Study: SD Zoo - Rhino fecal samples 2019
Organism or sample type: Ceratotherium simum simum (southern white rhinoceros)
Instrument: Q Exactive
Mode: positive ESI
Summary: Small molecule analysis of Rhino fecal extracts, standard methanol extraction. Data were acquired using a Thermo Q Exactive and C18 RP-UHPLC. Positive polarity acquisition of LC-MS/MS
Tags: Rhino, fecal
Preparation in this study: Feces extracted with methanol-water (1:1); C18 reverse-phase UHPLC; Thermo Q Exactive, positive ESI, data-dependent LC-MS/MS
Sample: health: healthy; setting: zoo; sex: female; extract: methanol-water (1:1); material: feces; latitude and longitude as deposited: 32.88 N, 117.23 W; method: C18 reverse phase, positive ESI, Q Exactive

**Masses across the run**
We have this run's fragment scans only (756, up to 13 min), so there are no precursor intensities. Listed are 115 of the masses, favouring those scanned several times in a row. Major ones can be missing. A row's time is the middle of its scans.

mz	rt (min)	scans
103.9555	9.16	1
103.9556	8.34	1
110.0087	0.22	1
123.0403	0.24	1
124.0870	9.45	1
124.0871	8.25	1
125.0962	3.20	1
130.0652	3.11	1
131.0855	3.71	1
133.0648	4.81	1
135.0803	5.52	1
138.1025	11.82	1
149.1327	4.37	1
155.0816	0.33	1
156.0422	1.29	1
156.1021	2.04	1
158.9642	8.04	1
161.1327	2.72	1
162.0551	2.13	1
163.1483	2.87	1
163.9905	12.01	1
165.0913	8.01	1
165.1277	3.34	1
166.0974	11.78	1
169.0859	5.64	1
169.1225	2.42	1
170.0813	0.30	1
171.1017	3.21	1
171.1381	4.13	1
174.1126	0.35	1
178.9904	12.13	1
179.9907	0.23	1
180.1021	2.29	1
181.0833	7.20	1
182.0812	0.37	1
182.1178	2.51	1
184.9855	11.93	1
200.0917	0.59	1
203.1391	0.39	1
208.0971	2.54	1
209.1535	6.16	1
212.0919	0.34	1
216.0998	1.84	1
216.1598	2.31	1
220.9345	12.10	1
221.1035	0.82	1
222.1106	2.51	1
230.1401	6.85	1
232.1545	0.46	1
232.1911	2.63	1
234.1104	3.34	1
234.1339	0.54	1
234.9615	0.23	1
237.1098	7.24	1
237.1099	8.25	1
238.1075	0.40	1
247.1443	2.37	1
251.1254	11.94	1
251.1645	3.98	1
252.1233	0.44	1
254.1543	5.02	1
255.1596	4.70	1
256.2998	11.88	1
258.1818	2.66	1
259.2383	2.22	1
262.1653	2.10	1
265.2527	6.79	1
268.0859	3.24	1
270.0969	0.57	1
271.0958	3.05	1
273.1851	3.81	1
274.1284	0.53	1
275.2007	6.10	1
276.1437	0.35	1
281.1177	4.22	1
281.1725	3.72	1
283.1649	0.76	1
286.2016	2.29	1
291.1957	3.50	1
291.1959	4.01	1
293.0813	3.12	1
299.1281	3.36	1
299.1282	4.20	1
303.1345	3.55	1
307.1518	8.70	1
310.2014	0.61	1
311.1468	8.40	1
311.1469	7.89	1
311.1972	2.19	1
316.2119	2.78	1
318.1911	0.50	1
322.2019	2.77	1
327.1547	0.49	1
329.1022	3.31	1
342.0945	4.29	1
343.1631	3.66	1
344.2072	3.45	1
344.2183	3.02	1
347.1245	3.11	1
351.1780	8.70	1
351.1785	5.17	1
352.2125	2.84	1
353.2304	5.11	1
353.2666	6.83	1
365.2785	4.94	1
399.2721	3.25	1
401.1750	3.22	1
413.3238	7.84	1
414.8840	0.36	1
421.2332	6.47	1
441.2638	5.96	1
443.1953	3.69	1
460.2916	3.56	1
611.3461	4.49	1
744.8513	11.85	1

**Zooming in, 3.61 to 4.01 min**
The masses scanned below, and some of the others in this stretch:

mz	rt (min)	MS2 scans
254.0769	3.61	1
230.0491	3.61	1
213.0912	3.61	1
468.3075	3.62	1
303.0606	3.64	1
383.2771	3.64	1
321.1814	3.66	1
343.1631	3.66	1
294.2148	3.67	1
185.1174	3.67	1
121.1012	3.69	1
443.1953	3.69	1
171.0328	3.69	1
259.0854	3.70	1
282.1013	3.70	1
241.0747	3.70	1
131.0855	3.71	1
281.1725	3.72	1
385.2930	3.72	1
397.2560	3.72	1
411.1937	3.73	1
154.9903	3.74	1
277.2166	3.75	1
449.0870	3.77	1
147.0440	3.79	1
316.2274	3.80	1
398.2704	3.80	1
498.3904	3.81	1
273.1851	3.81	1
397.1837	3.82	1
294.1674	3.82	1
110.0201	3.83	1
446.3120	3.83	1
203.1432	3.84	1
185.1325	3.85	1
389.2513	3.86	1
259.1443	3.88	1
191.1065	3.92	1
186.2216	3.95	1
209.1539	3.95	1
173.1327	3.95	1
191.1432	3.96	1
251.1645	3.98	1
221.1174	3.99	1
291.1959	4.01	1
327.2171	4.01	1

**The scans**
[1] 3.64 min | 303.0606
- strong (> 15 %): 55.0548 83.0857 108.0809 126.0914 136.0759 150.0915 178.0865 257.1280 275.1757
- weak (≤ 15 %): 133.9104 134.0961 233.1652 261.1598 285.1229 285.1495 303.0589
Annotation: Low-mass fragments fit 136.0759 C8H10NO+, 108.0809 C7H10N+, 83.0857 C6H11+, 55.0548 C4H7+. Possible markers: 136.0759 (tyrosine immonium). Formula: undetermined. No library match.

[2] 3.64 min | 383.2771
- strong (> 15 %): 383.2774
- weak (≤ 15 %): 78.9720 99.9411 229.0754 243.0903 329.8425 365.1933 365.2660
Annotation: Ion formula probably C20H40NaO5+. A better scan would help confirm this.

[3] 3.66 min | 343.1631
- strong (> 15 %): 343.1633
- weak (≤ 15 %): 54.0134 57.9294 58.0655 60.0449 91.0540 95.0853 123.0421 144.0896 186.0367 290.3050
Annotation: Ion formula probably C17H24N2NaO4+. A better scan would help confirm this. Confidence 0.84.
Peak assignments:
58.0655 = C3H8N+
60.0449 = C2H6NO+
91.0540 = C7H7+
95.0853 = C7H11+
123.0421 = C5H8NaO2+
343.1633 = C17H24N2NaO4+ precursor

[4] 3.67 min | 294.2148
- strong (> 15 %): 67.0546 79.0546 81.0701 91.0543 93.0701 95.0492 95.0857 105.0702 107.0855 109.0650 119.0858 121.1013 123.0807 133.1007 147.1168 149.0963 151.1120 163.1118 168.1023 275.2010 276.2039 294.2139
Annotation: Composition C18H29O3+; not identified further. What was isolated is the M+1 isotope of that ion. Confidence 0.98.

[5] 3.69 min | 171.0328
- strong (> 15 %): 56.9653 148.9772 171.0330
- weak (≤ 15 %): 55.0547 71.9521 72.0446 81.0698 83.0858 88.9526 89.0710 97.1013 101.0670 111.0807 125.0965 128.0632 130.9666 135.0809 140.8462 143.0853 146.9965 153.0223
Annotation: Low-mass fragments fit 55.0547 C4H7+. Formula: undetermined. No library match.

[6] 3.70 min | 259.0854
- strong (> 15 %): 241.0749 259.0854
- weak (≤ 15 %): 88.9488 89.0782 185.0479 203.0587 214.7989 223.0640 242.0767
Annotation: Reads as metal adduct ion. Confidence 0.90.

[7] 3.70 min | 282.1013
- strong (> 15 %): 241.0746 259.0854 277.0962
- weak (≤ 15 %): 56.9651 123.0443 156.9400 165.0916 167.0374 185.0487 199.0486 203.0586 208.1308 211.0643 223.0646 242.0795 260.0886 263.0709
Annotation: Reads as metal adduct ion. Confidence 0.75.

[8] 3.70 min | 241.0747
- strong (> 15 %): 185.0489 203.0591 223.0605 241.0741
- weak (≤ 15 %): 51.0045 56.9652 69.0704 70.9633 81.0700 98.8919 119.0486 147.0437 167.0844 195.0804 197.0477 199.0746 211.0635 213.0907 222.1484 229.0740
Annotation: Neutral losses: CH2O to 211.0635. Low-mass fragments fit 81.0700 C6H9+, 69.0704 C5H9+. Formula: undetermined. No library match.

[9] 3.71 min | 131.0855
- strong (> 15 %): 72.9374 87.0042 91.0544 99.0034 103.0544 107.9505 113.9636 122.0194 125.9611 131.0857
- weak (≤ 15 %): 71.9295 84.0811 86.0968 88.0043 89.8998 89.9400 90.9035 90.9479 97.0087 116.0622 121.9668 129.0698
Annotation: Neutral losses: C2H4 to 103.0544. Low-mass fragments fit 129.0698 C10H9+, 103.0544 C8H7+, 91.0544 C7H7+. Possible markers: 91.0544 (benzyl or tropylium). Formula: undetermined. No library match.

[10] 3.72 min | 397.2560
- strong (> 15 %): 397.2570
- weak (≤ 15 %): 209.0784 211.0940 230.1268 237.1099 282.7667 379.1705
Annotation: Ion formula probably C20H38NaO6+. A better scan would help confirm this. Confidence 0.72.
Peak assignments:
209.0784 = C9H14NaO4+
211.0940 = C9H16NaO4+
237.1099 = C11H18NaO4+
397.2570 = C20H38NaO6+ precursor

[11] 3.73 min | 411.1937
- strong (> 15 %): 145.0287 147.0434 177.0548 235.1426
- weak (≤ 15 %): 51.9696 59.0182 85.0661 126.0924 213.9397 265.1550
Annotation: Likely COc1cc(C=CC(=O)NCCCCNC(=O)C=Cc2ccc(O)cc2)ccc1O (C23H26N2O5, [M+H]+). Confidence 0.71. Class: Cinnamic acids and derivatives.
Possible structures for C23H26N2O5 [M+H]+ (probability):
COc1cc(C=CC(=O)NCCCCNC(=O)C=Cc2ccc(O)cc2)ccc1O: 71%
Coumaroyl feruloylputrescine, COc1cc(C=CC(=O)N(CCCCN)C(=O)C=Cc2ccc(O)cc2)ccc1O: 4%
something else: 25%
Peak assignments:
126.0924 = C7H12NO+
145.0287 = C9H5O2+
147.0434 = C9H7O2+ coumaroyl acylium
177.0548 = C10H9O3+ feruloyl acylium
265.1550 = C14H21N2O3+

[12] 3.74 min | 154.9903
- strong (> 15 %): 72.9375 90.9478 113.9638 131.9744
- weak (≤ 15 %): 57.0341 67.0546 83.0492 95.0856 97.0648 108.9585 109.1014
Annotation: Reads as inorganic or metal-containing ion. Confidence 0.80.

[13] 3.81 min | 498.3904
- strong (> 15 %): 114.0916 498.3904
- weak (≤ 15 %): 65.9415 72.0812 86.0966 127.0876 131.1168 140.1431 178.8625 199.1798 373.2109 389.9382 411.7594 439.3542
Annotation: Ion formula probably C27H52N3O5+. A better scan would help confirm this. Confidence 0.69.
Peak assignments:
72.0812 = C4H10N+
86.0966 = C5H12N+
114.0916 = C6H12NO+
127.0876 = C6H11N2O+
140.1431 = C9H18N+
439.3542 = C25H47N2O4+ (C2H5NO lost)
498.3904 = C27H52N3O5+ precursor

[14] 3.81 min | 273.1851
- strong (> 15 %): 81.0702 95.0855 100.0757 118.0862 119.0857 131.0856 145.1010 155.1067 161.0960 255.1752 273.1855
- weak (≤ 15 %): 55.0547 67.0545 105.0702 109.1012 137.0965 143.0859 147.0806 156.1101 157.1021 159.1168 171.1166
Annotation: Composition C18H25O2+; not identified further. Confidence 1.00.
Peak assignments:
55.0547 = C4H7+
67.0545 = C5H7+
81.0702 = C6H9+
95.0855 = C7H11+
105.0702 = C8H9+
109.1012 = C8H13+
119.0857 = C9H11+
131.0856 = C10H11+
137.0965 = C9H13O+
143.0859 = C11H11+
145.1010 = C11H13+
147.0806 = C10H11O+
155.1067 = C9H15O2+
157.1021 = C12H13+
159.1168 = C12H15+
161.0960 = C11H13O+
171.1166 = C13H15+
255.1752 = C18H23O+ (H2O lost)
273.1855 = C18H25O2+ precursor

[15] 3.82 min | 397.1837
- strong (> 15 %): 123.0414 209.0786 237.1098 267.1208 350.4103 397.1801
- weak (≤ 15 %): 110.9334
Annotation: Ion C18H30NaO8+, likely [M+Na]+ of C18H30O8; structure open. Confidence 0.90.
Peak assignments:
123.0414 = C5H8NaO2+
209.0786 = C9H14NaO4+
237.1098 = C11H18NaO4+
267.1208 = C12H20NaO5+
397.1801 = C18H30NaO8+ precursor

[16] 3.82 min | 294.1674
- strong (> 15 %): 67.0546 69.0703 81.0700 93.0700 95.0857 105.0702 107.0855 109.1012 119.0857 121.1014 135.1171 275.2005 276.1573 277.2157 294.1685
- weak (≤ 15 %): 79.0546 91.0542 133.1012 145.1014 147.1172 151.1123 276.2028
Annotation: Neutral losses: H2O to 276.1573. Low-mass fragments fit 151.1123 C10H15O+, 135.1171 C10H15+, 121.1014 C9H13+, 109.1012 C8H13+, 107.0855 C8H11+, 95.0857 C7H11+, 93.0700 C7H9+, 91.0542 C7H7+, 81.0700 C6H9+, 79.0546 C6H7+, 69.0703 C5H9+, 67.0546 C5H7+. Possible markers: 91.0542 (benzyl or tropylium). Formula: undetermined. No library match.

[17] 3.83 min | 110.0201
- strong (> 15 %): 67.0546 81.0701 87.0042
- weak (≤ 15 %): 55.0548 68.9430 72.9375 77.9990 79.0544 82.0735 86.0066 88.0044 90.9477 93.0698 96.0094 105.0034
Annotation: Reads as inorganic or metal-containing ion. A better scan would help confirm this. Confidence 0.90.

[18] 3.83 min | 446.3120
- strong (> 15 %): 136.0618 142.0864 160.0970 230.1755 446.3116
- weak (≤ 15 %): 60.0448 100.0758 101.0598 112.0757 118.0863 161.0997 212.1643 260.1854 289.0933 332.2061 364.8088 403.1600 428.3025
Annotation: Ion formula probably C23H44NO7+. Confidence 0.54.
Possible structures for C23H43NO7 [M+H]+ (probability):
CCC1CCC(C)C(OC2C(C)CC(C)C(OC3OCC(C)(O)C(NC)C3O)C2O)O1: 33%
something else: 67%
Peak assignments:
60.0448 = C2H6NO+
100.0758 = C5H10NO+
101.0598 = C5H9O2+
118.0863 = C5H12NO2+
142.0864 = C7H12NO2+
160.0970 = C7H14NO3+
212.1643 = C12H22NO2+
230.1755 = C12H24NO3+
260.1854 = C13H26NO4+
332.2061 = C16H30NO6+
428.3025 = C23H42NO6+ (H2O lost)
446.3116 = C23H44NO7+ precursor

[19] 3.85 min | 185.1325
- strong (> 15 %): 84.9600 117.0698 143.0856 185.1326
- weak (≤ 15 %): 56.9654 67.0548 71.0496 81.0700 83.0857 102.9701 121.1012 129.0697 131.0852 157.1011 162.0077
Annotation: Composition C14H17+; not identified further. Confidence 1.00.
Peak assignments:
67.0548 = C5H7+
81.0700 = C6H9+
83.0857 = C6H11+
117.0698 = C9H9+ (C5H8 lost)
121.1012 = C9H13+ (C5H4 lost)
129.0697 = C10H9+ (C4H8 lost)
131.0852 = C10H11+ (C4H6 lost)
143.0856 = C11H11+ (C3H6 lost)
157.1011 = C12H13+ (C2H4 lost)
185.1326 = C14H17+ precursor

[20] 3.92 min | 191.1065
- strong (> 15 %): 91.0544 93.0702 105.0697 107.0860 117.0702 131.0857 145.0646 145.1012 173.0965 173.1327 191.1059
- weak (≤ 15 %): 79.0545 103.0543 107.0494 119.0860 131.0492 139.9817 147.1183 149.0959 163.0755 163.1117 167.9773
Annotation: Likely CCC=Cc1oc(O)c2c1CCC=C2 (C12H14O2, [M+H]+). Confidence 0.71.
Possible structures for C12H14O2 [M+H]+ (probability):
CCC=Cc1oc(O)c2c1CCC=C2: 71%
something else: 29%
Peak assignments:
79.0545 = C6H7+
91.0544 = C7H7+
93.0702 = C7H9+ (C5H6O2 lost)
103.0543 = C8H7+ (C4H8O2 lost)
105.0697 = C8H9+ (C4H6O2 lost)
107.0494 = C7H7O+ (C5H8O lost)
107.0860 = C8H11+ (C4H4O2 lost)
117.0702 = C9H9+ (C3H6O2 lost)
119.0860 = C9H11+ (C3H4O2 lost)
131.0492 = C9H7O+ (C3H8O lost)
131.0857 = C10H11+ (C2H4O2 lost)
145.0646 = C10H9O+ (C2H6O lost)
145.1012 = C11H13+ (CH2O2 lost)
149.0959 = C10H13O+ (C2H2O lost)
163.0755 = C10H11O2+ (C2H4 lost)
163.1117 = C11H15O+ (CO lost)
173.0965 = C12H13O+ (H2O lost)
191.1059 = C12H15O2+ precursor

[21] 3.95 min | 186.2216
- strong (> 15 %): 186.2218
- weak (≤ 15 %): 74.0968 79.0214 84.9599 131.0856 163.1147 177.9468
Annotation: Ion formula probably C12H28N+.

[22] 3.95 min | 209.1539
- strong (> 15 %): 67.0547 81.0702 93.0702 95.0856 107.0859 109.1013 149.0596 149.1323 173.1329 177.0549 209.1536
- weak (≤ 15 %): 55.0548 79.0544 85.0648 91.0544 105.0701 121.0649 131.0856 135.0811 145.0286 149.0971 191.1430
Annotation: Composition C13H21O2+; not identified further. A better scan would help confirm this. Confidence 0.98.
Peak assignments:
55.0548 = C4H7+
67.0547 = C5H7+
79.0544 = C6H7+
81.0702 = C6H9+
85.0648 = C5H9O+
91.0544 = C7H7+
93.0702 = C7H9+
95.0856 = C7H11+
105.0701 = C8H9+
107.0859 = C8H11+
109.1013 = C8H13+
121.0649 = C8H9O+ (C5H12O lost)
131.0856 = C10H11+
135.0811 = C9H11O+ (C4H10O lost)
149.0971 = C10H13O+ (C3H8O lost)
149.1323 = C11H17+ (C2H4O2 lost)
173.1329 = C13H17+ (2 H2O lost)
191.1430 = C13H19O+ (H2O lost)
209.1536 = C13H21O2+ precursor

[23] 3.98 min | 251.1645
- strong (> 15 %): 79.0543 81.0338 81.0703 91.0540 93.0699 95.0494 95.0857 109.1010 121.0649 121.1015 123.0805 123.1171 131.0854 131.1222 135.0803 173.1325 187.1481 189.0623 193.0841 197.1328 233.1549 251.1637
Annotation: Ion C15H23O3+, likely [M+H]+ of C15H22O3; structure open. Confidence 0.79.
Possible structures for C15H22O3 [M+H]+ (probability):
11-(furan-2-yl)undec-9-enoic acid, O=C(O)CCCCCCCC=CCc1ccco1: 26%
C=CCCCCCCCC(=O)OCc1ccco1 (in silico): 4%
something else: 70%
Peak assignments:
79.0543 = C6H7+
81.0338 = C5H5O+
81.0703 = C6H9+
91.0540 = C7H7+
93.0699 = C7H9+
95.0494 = C6H7O+
95.0857 = C7H11+
109.1010 = C8H13+
121.0649 = C8H9O+
121.1015 = C9H13+
123.0805 = C8H11O+
123.1171 = C9H15+
131.0854 = C10H11+
135.0803 = C9H11O+
173.1325 = C13H17+ (C2H6O3 lost)
187.1481 = C14H19+ (CH2O2 + H2O lost)
197.1328 = C15H17+ (3 H2O lost)
251.1637 = C15H23O3+ precursor

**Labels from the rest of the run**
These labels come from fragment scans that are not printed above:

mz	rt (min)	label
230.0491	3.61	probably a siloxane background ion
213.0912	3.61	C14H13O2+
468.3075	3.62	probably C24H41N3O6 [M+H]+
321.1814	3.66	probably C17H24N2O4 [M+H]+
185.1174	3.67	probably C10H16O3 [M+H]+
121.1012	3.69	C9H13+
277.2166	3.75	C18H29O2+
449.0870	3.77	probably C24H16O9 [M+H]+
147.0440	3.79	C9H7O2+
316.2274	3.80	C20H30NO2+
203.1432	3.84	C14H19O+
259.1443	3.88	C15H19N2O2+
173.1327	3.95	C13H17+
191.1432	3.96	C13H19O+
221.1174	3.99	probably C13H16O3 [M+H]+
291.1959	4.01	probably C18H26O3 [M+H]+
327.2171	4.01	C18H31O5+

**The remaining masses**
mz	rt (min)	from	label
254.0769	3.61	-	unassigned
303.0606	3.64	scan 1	unassigned
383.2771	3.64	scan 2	tentatively C20H40NaO5+
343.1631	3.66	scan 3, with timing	probably [M+Na]+ of the molecule that gives 321.1814 (C17H24N2O4)
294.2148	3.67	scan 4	perhaps an isotope peak of C18H29O3+
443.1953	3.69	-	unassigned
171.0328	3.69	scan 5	unassigned
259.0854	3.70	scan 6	probably a metal adduct ion
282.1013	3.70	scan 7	probably a metal adduct ion
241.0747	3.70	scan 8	unassigned
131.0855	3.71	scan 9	unassigned
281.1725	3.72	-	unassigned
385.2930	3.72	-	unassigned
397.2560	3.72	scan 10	tentatively C20H38NaO6+
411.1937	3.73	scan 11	likely COc1cc(C=CC(=O)NCCCCNC(=O)C=Cc2ccc(O)cc2)ccc1O, C23H26N2O5 [M+H]+
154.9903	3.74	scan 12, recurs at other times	probably an inorganic or metal-containing ion (perhaps background, or a peak's tail)
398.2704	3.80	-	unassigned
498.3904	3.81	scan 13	tentatively C27H52N3O5+
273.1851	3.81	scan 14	C18H25O2+
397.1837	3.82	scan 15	probably C18H30O8 [M+Na]+
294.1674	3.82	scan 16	unassigned
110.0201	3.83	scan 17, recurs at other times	probably an inorganic or metal-containing ion (perhaps background, or a peak's tail)
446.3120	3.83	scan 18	tentatively C23H44NO7+
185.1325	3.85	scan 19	C14H17+
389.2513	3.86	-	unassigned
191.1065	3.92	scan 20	likely CCC=Cc1oc(O)c2c1CCC=C2, C12H14O2 [M+H]+
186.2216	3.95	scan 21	tentatively C12H28N+
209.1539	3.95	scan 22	probably C13H21O2+
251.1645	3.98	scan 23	probably C15H22O3 [M+H]+

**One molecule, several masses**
- At 3.66 min, 2 masses probably come from one molecule, C17H24N2O4: 321.1814 [M+H]+ and 343.1631 [M+Na]+.